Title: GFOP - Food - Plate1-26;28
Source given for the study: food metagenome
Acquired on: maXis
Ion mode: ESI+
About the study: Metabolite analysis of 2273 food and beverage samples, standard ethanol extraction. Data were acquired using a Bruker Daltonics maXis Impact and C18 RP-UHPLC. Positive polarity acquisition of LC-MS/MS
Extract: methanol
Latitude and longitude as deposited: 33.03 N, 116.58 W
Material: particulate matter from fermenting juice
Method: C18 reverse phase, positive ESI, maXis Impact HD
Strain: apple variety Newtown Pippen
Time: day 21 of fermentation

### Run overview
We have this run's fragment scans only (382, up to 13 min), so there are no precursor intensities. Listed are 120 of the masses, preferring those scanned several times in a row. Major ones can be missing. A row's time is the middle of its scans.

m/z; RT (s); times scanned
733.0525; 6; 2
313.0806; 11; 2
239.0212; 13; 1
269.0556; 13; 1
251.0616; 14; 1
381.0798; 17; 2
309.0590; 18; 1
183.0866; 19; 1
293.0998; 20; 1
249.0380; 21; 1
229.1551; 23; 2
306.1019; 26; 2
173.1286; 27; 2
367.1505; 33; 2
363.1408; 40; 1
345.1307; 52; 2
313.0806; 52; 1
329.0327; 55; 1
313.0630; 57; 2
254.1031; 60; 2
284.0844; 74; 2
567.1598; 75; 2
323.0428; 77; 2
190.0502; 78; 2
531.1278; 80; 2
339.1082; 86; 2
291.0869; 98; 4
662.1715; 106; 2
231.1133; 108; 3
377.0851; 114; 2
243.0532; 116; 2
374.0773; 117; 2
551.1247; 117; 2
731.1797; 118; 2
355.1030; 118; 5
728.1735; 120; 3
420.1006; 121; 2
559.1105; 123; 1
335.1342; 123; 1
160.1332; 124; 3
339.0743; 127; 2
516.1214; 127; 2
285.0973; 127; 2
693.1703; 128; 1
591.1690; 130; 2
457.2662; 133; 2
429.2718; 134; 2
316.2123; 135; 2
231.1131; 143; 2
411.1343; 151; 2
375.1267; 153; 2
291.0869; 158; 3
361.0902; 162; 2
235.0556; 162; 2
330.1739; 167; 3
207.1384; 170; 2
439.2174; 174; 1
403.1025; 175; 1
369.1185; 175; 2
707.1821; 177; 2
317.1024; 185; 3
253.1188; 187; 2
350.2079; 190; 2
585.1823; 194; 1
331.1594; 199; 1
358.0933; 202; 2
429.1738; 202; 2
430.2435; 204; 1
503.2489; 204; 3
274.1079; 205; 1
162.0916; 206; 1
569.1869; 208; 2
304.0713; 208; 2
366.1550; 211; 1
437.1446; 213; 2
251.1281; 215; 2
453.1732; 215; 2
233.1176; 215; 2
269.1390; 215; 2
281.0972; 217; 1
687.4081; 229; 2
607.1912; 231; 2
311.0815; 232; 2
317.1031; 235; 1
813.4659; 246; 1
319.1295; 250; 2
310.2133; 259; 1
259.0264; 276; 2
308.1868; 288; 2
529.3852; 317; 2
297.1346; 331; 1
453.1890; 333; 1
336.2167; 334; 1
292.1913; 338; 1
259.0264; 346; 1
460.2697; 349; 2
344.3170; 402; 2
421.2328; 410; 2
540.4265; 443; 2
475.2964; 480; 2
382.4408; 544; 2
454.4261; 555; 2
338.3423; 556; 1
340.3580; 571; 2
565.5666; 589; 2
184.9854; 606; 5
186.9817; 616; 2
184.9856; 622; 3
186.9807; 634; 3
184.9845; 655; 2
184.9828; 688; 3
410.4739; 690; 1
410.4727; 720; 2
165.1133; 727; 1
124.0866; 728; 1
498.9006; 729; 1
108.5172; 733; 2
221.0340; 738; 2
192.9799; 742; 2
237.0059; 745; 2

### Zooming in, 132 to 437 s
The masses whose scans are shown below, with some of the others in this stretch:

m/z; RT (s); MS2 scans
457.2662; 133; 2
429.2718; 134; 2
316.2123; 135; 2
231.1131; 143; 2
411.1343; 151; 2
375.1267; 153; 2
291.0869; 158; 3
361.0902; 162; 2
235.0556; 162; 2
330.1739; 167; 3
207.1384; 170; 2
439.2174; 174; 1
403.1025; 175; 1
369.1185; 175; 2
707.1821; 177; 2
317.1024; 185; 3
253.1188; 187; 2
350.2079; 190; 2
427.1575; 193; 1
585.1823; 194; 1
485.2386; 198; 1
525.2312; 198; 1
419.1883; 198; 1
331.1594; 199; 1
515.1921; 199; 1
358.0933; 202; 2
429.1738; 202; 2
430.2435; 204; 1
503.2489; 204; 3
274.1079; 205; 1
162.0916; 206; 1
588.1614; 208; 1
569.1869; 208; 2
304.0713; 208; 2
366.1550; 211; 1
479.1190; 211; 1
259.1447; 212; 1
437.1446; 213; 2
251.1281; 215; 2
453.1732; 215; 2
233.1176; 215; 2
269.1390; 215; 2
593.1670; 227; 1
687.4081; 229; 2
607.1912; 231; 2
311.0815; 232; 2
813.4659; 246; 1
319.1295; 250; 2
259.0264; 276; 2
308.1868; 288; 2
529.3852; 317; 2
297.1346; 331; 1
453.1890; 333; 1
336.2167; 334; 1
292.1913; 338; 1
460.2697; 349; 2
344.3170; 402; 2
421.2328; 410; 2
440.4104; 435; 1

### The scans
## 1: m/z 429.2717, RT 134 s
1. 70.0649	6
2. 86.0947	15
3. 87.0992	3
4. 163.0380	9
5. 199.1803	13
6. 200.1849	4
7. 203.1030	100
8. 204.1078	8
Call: Ion C20H37N4O6+, likely [M+H]+ of C20H36N4O6; structure open. Class: Polypeptides.
Assigned peaks: 70.0649 C4H8N+ | 163.0380 C9H7O3+ | 199.1803 C11H23N2O+ | 203.1030 C8H15N2O4+

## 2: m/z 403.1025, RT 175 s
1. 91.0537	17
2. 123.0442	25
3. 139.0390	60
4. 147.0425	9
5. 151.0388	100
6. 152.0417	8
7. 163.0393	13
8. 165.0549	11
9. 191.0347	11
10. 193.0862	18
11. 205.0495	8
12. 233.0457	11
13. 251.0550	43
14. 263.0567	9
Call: Ion C20H19O9+, likely [M+H]+ of C20H18O9; structure open.
Ranked candidates for C20H18O9 [M+H]+: O=C1COC(Cc2c(O)cc(O)c3c2OC(c2ccc(O)c(O)c2)C(O)C3)=C1O, p=0.15 | O=C1COC(Cc2c(O)cc3c(c2O)CC(O)C(c2ccc(O)c(O)c2)O3)=C1O, p=0.10 | none of these, p=0.75
Assigned peaks: 91.0537 C7H7+ | 123.0442 C7H7O2+ | 139.0390 C7H7O3+ | 151.0388 C8H7O3+ | 163.0393 C9H7O3+ | 165.0549 C9H9O3+ | 191.0347 C10H7O4+ | 193.0862 C11H13O3+ | 205.0495 C11H9O4+ | 251.0550 C12H11O6+

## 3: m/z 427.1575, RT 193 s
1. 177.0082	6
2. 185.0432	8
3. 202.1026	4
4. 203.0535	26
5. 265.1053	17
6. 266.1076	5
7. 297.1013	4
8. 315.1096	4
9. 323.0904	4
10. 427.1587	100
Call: Ion formula probably C18H28NaO10+. This scan alone may not settle the call.

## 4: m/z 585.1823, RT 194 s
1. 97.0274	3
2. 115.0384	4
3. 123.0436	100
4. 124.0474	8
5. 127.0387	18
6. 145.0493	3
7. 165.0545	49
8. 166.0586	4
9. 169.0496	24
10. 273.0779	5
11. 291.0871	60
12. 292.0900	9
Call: Tentatively 3-hydroxyphloretin 2'-O-xylosylglucoside, O=C(CCc1ccc(O)c(O)c1)c1c(O)cc(O)cc1OC1OC(COC2OCC(O)C(O)C2O)C(O)C(O)C1O or a related isomer (C26H32O15, [M+H]+). Class: Flavonoids.
Assigned peaks: 123.0436 C7H7O2+ | 127.0387 C6H7O3+ | 165.0545 C9H9O3+ | 169.0496 C8H9O4+ | 291.0871 C15H15O6+

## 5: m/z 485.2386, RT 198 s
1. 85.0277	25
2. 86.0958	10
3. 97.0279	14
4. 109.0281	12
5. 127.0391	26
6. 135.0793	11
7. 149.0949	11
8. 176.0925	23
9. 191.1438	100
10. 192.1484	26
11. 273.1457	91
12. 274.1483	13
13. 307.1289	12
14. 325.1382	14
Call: By mass alone: 127.0391 C6H7O3+, 109.0281 C6H5O2+, 86.0958 C5H12N+, 85.0277 C4H5O2+.

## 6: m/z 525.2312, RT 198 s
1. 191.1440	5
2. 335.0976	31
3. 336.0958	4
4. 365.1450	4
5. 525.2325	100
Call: Ion C24H38NaO11+, likely [M+Na]+ of C24H38O11; structure open. Class: Fatty Acyls. Another ion of the same compound would help confirm this.
Assigned peaks: 335.0976 C13H19O10+ | 365.1450 C15H25O10+ | 525.2325 C24H38NaO11+ precursor

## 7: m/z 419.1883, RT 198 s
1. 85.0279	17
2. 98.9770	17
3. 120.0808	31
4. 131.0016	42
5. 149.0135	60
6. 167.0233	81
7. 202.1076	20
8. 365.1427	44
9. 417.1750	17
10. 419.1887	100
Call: By mass alone: 120.0808 C8H10N+, 85.0279 C4H5O2+.

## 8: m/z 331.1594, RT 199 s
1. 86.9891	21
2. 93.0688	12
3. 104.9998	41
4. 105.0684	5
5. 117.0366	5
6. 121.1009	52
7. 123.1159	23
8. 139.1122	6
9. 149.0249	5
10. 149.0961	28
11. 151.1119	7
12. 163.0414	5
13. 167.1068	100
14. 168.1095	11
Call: By mass alone: 167.1068 C10H15O2+, 151.1119 C10H15O+, 139.1122 C9H15O+, 121.1009 C9H13+.

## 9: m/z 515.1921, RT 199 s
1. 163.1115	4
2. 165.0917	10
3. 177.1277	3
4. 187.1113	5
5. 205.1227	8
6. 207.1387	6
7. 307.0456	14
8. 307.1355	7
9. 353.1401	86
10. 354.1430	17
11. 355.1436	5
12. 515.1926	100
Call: Ion formula probably C22H36NaO10S+.
Assigned peaks: 163.1115 C11H15O+ | 165.0917 C10H13O2+ | 187.1113 C13H15O+ | 205.1227 C13H17O2+ | 207.1387 C13H19O2+ | 307.0456 C9H16NaO8S+ | 353.1401 C16H26NaO5S+ | 515.1926 C22H36NaO10S+ precursor

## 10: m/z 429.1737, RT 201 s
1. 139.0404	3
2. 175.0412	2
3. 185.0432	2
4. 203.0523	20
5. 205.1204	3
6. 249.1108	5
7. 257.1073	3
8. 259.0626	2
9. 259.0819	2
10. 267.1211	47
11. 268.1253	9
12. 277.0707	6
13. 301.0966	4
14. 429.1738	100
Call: Ion C18H30NaO10+, likely [M+Na]+ of C18H30O10; structure open. This scan alone may not settle the call.
Ranked candidates for C18H30O10 [M+Na]+: CC(CC=CCC(C)C(CC(=O)O)OC1OC(CO)C(O)C(O)C1O)C(=O)O, p=0.10 | none of these, p=0.90
Assigned peaks: 203.0523 C6H12NaO6+ | 205.1204 C11H18NaO2+ | 259.0819 C11H15O7+ | 267.1211 C12H20NaO5+ | 429.1738 C18H30NaO10+ precursor

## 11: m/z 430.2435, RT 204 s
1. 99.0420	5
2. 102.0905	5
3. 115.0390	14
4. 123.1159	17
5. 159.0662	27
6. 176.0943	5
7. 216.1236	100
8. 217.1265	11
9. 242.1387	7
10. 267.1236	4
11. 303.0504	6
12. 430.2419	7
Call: By mass alone: 159.0662 C8H7N4+, 115.0390 C5H7O3+.

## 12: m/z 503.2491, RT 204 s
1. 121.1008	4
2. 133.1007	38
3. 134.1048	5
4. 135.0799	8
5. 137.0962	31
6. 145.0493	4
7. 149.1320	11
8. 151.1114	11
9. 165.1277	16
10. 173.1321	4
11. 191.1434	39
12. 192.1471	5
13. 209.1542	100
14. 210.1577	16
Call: Tentatively CC1=C(C=CC(C)OC2OC(COC3OCC(O)C(O)C3O)C(O)C(O)C2O)C(C)(C)CC(=O)C1 or a related isomer (C24H38O11, [M+H]+). Class: Fatty Acyls.
Ranked candidates for C24H38O11 [M+H]+: CC1=C(C=CC(C)OC2OC(COC3OCC(O)C(O)C3O)C(O)C(O)C2O)C(C)(C)CC(=O)C1, p=0.25 | CC1=CC(=O)CC(C)(C)C1C=CC(C)OC1OC(COC2OC(CO)C(O)C2O)C(O)C(O)C1O, p=0.07 | CC1=C(C=CC(C)OC2OC(CO)C(O)C(O)C2OC2OCC(O)(CO)C2O)C(C)(C)CC(=O)C1, p=0.05 | 3-Oxo-alpha-ionol 9-[apiosyl-(1->6)-glucoside], CC1=CC(=O)CC(C)(C)C1C=CC(C)OC1OC(COC2OCC(O)(CO)C2O)C(O)C(O)C1O, p=0.03 | none of these, p=0.60
Assigned peaks: 121.1008 C9H13+ | 133.1007 C10H13+ | 135.0799 C9H11O+ | 137.0962 C9H13O+ | 149.1320 C11H17+ | 151.1114 C10H15O+ | 165.1277 C11H17O+ | 173.1321 C13H17+ | 191.1434 C13H19O+ | 209.1542 C13H21O2+

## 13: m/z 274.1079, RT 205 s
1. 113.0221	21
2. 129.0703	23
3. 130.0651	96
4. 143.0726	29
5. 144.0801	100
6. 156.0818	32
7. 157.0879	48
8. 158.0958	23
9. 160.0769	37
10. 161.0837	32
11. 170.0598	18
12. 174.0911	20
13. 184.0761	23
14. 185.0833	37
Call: Ion C15H16NO4+, likely [M+H]+ of C15H15NO4; structure open. Class: Indoles and derivatives.
Assigned peaks: 129.0703 C10H9+ | 130.0651 C9H8N+ | 143.0726 C10H9N+• | 144.0801 C10H10N+ | 157.0879 C11H11N+• | 158.0958 C11H12N+ | 161.0837 C10H11NO+• | 170.0598 C11H8NO+ | 174.0911 C11H12NO+ | 184.0761 C12H10NO+ (loss of C3H6O3) | 185.0833 C12H11NO+•

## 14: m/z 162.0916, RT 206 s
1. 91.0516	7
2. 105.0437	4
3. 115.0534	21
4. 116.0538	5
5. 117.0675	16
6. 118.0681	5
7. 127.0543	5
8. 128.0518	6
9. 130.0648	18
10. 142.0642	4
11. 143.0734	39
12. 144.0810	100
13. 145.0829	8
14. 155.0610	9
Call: [M+H]+ of C10H11NO, probably Indole-3-ethanol, OCCc1c[nH]c2ccccc12. Class: Indoles and derivatives.
Ranked candidates for C10H11NO [M+H]+: Indole-3-ethanol, OCCc1c[nH]c2ccccc12, p=0.77 | none of these, p=0.23
Assigned peaks: 115.0534 C9H7+ (loss of CH5NO) | 127.0543 C10H7+ (loss of H2O + NH3) | 130.0648 C9H8N+ indolylmethyl (quinolinium) | 143.0734 C10H9N+• | 144.0810 C10H10N+ (loss of H2O)

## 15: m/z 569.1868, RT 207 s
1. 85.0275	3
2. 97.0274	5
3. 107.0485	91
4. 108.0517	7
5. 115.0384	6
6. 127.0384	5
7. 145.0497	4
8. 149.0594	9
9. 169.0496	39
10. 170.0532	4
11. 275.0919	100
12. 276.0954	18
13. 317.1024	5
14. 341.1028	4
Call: Ion C26H33O14+, likely [M+H]+ of C26H32O14; structure open. Class: Flavonoids.
Assigned peaks: 97.0274 C5H5O2+ | 107.0485 C7H7O+ | 115.0384 C5H7O3+ | 127.0384 C6H7O3+ | 149.0594 C9H9O2+ | 169.0496 C8H9O4+ | 275.0919 C15H15O5+ | 317.1024 C17H17O6+

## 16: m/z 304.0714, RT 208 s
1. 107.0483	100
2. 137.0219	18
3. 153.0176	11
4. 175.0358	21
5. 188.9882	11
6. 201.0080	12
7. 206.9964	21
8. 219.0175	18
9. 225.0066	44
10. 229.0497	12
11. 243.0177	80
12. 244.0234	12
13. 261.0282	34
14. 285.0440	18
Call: Likely calcium adduct ion: CaC10H18NO7+.

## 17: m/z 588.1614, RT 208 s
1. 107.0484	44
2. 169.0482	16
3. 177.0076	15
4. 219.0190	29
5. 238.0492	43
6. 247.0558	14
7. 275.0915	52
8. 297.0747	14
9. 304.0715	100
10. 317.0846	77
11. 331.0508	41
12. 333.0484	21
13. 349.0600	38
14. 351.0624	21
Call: Unassigned.

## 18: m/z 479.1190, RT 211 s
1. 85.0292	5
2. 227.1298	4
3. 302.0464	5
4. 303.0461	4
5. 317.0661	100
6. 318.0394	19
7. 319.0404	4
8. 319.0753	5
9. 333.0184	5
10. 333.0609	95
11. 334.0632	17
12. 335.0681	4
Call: Composition C22H23O12+; not identified further. Class: Flavonoids. This scan alone may not settle the call.
Assigned peaks: 85.0292 C4H5O2+ | 317.0661 C16H13O7+ | 333.0609 C16H13O8+

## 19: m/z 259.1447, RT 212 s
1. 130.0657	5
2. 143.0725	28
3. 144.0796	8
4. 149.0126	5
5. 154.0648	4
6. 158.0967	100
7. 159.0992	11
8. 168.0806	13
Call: Ion C15H19N2O2+, likely [M+H]+ of C15H18N2O2; structure open.
Ranked candidates for C15H18N2O2 [M+H]+: CCOC(=O)C1Cc2c([nH]c3ccccc23)C(C)N1, p=0.41 | CCOC(=O)C1NCc2[nH]c3ccccc3c2C1C, p=0.10 | CCOC(=O)C1Cc2c[nH]c3cccc(c23)C(C)N1 (in silico), p=0.03 | none of these, p=0.46
Assigned peaks: 130.0657 C9H8N+ | 143.0725 C10H9N+• | 158.0967 C11H12N+ | 168.0806 C12H10N+ (loss of C3H9NO2)

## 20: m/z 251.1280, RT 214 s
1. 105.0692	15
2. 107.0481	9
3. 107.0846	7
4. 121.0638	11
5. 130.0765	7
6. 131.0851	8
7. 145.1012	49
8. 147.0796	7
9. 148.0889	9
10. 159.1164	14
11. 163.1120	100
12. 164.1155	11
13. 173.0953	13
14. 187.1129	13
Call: Ion C14H19O4+, likely [M+H]+ of C14H18O4; structure open.
Assigned peaks: 105.0692 C8H9+ | 107.0481 C7H7O+ | 107.0846 C8H11+ | 121.0638 C8H9O+ | 131.0851 C10H11+ | 145.1012 C11H13+ | 147.0796 C10H11O+ | 159.1164 C12H15+ (loss of C2H4O4) | 163.1120 C11H15O+ (loss of C3H4O3) | 173.0953 C12H13O+ (loss of C2H6O3)

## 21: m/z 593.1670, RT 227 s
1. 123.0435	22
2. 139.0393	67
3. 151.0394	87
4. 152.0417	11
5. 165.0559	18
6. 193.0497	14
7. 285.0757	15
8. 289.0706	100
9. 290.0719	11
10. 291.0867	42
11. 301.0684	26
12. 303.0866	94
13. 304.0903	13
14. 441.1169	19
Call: Ion C31H29O12+, likely [M+H]+ of C31H28O12; structure open. Class: Flavonoids.
Ranked candidates for C31H28O12 [M+H]+: 8,8'-Methylenebiscatechin, Oc1ccc(C2Oc3c(Cc4c(O)cc(O)c5c4OC(c4ccc(O)c(O)c4)C(O)C5)c(O)cc(O)c3CC2O)cc1O, p=0.10 | Oc1ccc(C2Oc3cc(O)c(Cc4c(O)cc(O)c5c4OC(c4ccc(O)c(O)c4)C(O)C5)c(O)c3CC2O)cc1O, p=0.09 | Oc1ccc(C2Oc3cc(O)c(Cc4c(O)cc5c(c4O)CC(O)C(c4ccc(O)c(O)c4)O5)c(O)c3CC2O)cc1O, p=0.08 | none of these, p=0.73
Assigned peaks: 123.0435 C7H7O2+ | 139.0393 C7H7O3+ | 151.0394 C8H7O3+ | 193.0497 C10H9O4+ | 285.0757 C16H13O5+ | 289.0706 C15H13O6+ | 291.0867 C15H15O6+ | 303.0866 C16H15O6+ | 441.1169 C23H21O9+

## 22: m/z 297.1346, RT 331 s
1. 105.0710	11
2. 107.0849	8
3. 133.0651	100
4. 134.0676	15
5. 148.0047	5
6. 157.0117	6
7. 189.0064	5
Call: Ion C15H21O6+, likely [M+H]+ of C15H20O6; structure open.
Assigned peaks: 107.0849 C8H11+ | 133.0651 C9H9O+

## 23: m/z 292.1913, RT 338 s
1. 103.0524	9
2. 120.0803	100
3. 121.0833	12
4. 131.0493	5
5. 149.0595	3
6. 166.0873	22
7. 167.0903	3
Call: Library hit: Phe-C8:0; C17H25NO3; [M+H]+; C(Cc1ccccc1)(NC(=O)CCCCCCC)C(=O)O.
Assigned peaks: 120.0803 C8H10N+ phenylalanine immonium | 131.0493 C9H7O+ | 149.0595 C9H9O2+

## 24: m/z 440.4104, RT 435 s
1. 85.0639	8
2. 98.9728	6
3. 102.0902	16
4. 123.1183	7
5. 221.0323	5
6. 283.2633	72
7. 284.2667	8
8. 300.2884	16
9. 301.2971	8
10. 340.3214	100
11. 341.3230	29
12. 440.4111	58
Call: Ion C27H54NO3+, likely [M+H]+ of C27H53NO3; structure open.
Ranked candidates for C27H53NO3 [M+H]+: CCCCCCCCCCCCCCCC(=O)OCCN1C(C)(C)CC(O)CC1(C)C (in silico), p=0.20 | none of these, p=0.80
Assigned peaks: 85.0639 C5H9O+ | 283.2633 C18H35O2+ | 300.2884 C18H38NO2+ | 340.3214 C21H42NO2+ | 440.4111 C27H54NO3+ precursor

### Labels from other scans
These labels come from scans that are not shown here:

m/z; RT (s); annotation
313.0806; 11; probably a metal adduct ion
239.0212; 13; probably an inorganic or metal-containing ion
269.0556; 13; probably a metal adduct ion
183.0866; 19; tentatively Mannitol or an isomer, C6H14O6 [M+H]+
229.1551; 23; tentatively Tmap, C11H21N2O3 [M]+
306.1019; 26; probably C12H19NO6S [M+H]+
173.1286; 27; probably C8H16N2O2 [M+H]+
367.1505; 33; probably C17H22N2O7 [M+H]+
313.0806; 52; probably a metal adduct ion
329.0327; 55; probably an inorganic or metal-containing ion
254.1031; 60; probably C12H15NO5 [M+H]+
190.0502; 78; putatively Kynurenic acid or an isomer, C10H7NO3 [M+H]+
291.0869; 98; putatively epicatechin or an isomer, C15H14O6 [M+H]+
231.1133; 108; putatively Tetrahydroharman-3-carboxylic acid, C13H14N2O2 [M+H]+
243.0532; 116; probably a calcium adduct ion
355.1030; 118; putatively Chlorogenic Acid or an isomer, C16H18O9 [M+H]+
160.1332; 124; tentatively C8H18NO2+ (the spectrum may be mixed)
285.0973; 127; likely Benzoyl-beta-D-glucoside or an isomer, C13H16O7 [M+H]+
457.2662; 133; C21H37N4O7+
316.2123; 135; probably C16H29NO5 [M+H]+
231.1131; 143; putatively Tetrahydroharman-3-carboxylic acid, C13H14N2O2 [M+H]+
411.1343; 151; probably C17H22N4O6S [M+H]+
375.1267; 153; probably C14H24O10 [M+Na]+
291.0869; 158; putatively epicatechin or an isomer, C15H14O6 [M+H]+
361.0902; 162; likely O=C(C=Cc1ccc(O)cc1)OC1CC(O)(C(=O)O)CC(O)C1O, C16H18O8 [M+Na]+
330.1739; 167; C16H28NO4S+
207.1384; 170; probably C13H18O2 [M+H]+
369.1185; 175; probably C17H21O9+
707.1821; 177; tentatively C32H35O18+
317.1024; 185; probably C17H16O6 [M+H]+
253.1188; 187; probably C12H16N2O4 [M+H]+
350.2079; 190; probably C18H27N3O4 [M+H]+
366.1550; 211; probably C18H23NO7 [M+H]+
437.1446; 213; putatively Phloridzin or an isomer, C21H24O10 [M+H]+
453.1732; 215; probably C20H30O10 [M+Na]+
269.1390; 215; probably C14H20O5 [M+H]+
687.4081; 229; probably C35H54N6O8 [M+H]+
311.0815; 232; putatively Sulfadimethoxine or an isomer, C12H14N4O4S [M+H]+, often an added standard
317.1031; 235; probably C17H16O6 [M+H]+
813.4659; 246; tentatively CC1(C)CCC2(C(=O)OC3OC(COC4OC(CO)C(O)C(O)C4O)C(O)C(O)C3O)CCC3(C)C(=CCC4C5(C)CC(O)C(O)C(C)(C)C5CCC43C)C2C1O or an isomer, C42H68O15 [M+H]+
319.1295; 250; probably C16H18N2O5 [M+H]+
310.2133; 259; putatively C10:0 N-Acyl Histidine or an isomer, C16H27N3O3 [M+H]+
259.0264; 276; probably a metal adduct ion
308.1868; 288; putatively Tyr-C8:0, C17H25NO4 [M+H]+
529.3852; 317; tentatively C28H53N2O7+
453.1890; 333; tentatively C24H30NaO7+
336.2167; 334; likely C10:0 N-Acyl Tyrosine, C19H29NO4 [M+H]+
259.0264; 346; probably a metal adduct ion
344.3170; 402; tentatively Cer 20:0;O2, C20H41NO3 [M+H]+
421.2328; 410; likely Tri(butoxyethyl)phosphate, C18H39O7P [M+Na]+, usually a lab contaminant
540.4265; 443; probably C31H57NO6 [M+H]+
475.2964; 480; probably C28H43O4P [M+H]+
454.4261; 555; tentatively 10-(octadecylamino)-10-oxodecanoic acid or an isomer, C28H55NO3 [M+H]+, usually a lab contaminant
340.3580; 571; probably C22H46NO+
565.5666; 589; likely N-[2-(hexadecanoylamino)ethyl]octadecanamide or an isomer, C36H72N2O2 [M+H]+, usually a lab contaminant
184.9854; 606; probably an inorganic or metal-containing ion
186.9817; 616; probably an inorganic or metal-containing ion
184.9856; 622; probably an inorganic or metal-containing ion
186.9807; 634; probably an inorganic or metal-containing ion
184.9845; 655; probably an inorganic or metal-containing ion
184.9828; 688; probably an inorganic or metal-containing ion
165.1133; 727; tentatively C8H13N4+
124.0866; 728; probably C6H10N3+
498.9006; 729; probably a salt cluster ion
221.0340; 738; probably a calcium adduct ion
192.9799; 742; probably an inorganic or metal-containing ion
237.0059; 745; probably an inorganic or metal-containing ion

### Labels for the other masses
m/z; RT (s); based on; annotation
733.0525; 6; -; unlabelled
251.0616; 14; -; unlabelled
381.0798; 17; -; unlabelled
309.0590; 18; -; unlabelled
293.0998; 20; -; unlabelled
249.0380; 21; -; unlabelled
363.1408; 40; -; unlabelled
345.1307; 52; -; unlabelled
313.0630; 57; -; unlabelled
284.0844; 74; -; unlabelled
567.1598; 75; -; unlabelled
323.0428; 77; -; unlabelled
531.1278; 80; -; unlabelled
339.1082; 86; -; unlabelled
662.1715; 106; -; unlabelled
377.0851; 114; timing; probably [M+Na]+ of the molecule that gives 355.1030 (putatively Chlorogenic Acid or an isomer)
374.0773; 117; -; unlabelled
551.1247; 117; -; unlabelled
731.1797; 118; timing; probably [2M+Na]+ of the molecule that gives 355.1030 (putatively Chlorogenic Acid or an isomer)
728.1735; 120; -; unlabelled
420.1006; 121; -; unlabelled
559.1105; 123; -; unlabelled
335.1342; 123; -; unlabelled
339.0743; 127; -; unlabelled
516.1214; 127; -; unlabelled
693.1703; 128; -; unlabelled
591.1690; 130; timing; probably [2M+Na]+ of the molecule that gives 285.0973 (likely Benzoyl-beta-D-glucoside or an isomer)
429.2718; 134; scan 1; probably C20H36N4O6 [M+H]+
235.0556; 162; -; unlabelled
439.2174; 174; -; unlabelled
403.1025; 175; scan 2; probably C20H18O9 [M+H]+
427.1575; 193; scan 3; tentatively C18H28NaO10+
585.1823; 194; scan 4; tentatively 3-hydroxyphloretin 2'-O-xylosylglucoside or an isomer, C26H32O15 [M+H]+
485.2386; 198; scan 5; unlabelled
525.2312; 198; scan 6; probably C24H38O11 [M+Na]+
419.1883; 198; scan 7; unlabelled
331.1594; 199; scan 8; unlabelled
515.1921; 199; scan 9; tentatively C22H36NaO10S+
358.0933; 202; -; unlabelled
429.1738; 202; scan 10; probably C18H30O10 [M+Na]+
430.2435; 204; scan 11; unlabelled
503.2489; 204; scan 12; tentatively CC1=C(C=CC(C)OC2OC(COC3OCC(O)C(O)C3O)C(O)C(O)C2O)C(C)(C)CC(=O)C1 or an isomer, C24H38O11 [M+H]+
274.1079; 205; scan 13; probably C15H15NO4 [M+H]+
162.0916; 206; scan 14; likely Indole-3-ethanol, C10H11NO [M+H]+
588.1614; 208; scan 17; unlabelled
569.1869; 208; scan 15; probably C26H32O14 [M+H]+
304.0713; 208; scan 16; probably a calcium adduct ion
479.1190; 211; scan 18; probably C22H23O12+
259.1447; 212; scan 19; probably C15H18N2O2 [M+H]+
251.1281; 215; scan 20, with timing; probably [M+H-H2O]+ of the molecule that gives 269.1390 (C14H20O5)
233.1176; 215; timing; probably [M+H-2H2O]+ of the molecule that gives 269.1390 (C14H20O5)
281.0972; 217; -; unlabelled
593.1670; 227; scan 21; probably C31H28O12 [M+H]+
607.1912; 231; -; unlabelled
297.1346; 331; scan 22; probably C15H20O6 [M+H]+
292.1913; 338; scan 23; putatively Phe-C8:0, C17H25NO3 [M+H]+
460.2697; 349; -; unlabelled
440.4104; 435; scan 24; probably C27H53NO3 [M+H]+
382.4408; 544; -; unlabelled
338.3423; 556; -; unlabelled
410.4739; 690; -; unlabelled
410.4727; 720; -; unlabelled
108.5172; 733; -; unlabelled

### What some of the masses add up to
- At 118 s, 3 masses probably come from one molecule, putatively Chlorogenic Acid or an isomer (C16H18O9): 355.1030 [M+H]+, 377.0851 [M+Na]+ and 731.1797 [2M+Na]+.
- At 127 s, 2 masses probably come from one molecule, likely Benzoyl-beta-D-glucoside or an isomer (C13H16O7): 285.0973 [M+H]+ and 591.1690 [2M+Na]+.
- At 215 s, 3 masses probably come from one molecule, C14H20O5: 269.1390 [M+H]+, 251.1281 [M+H-H2O]+ and 233.1176 [M+H-2H2O]+.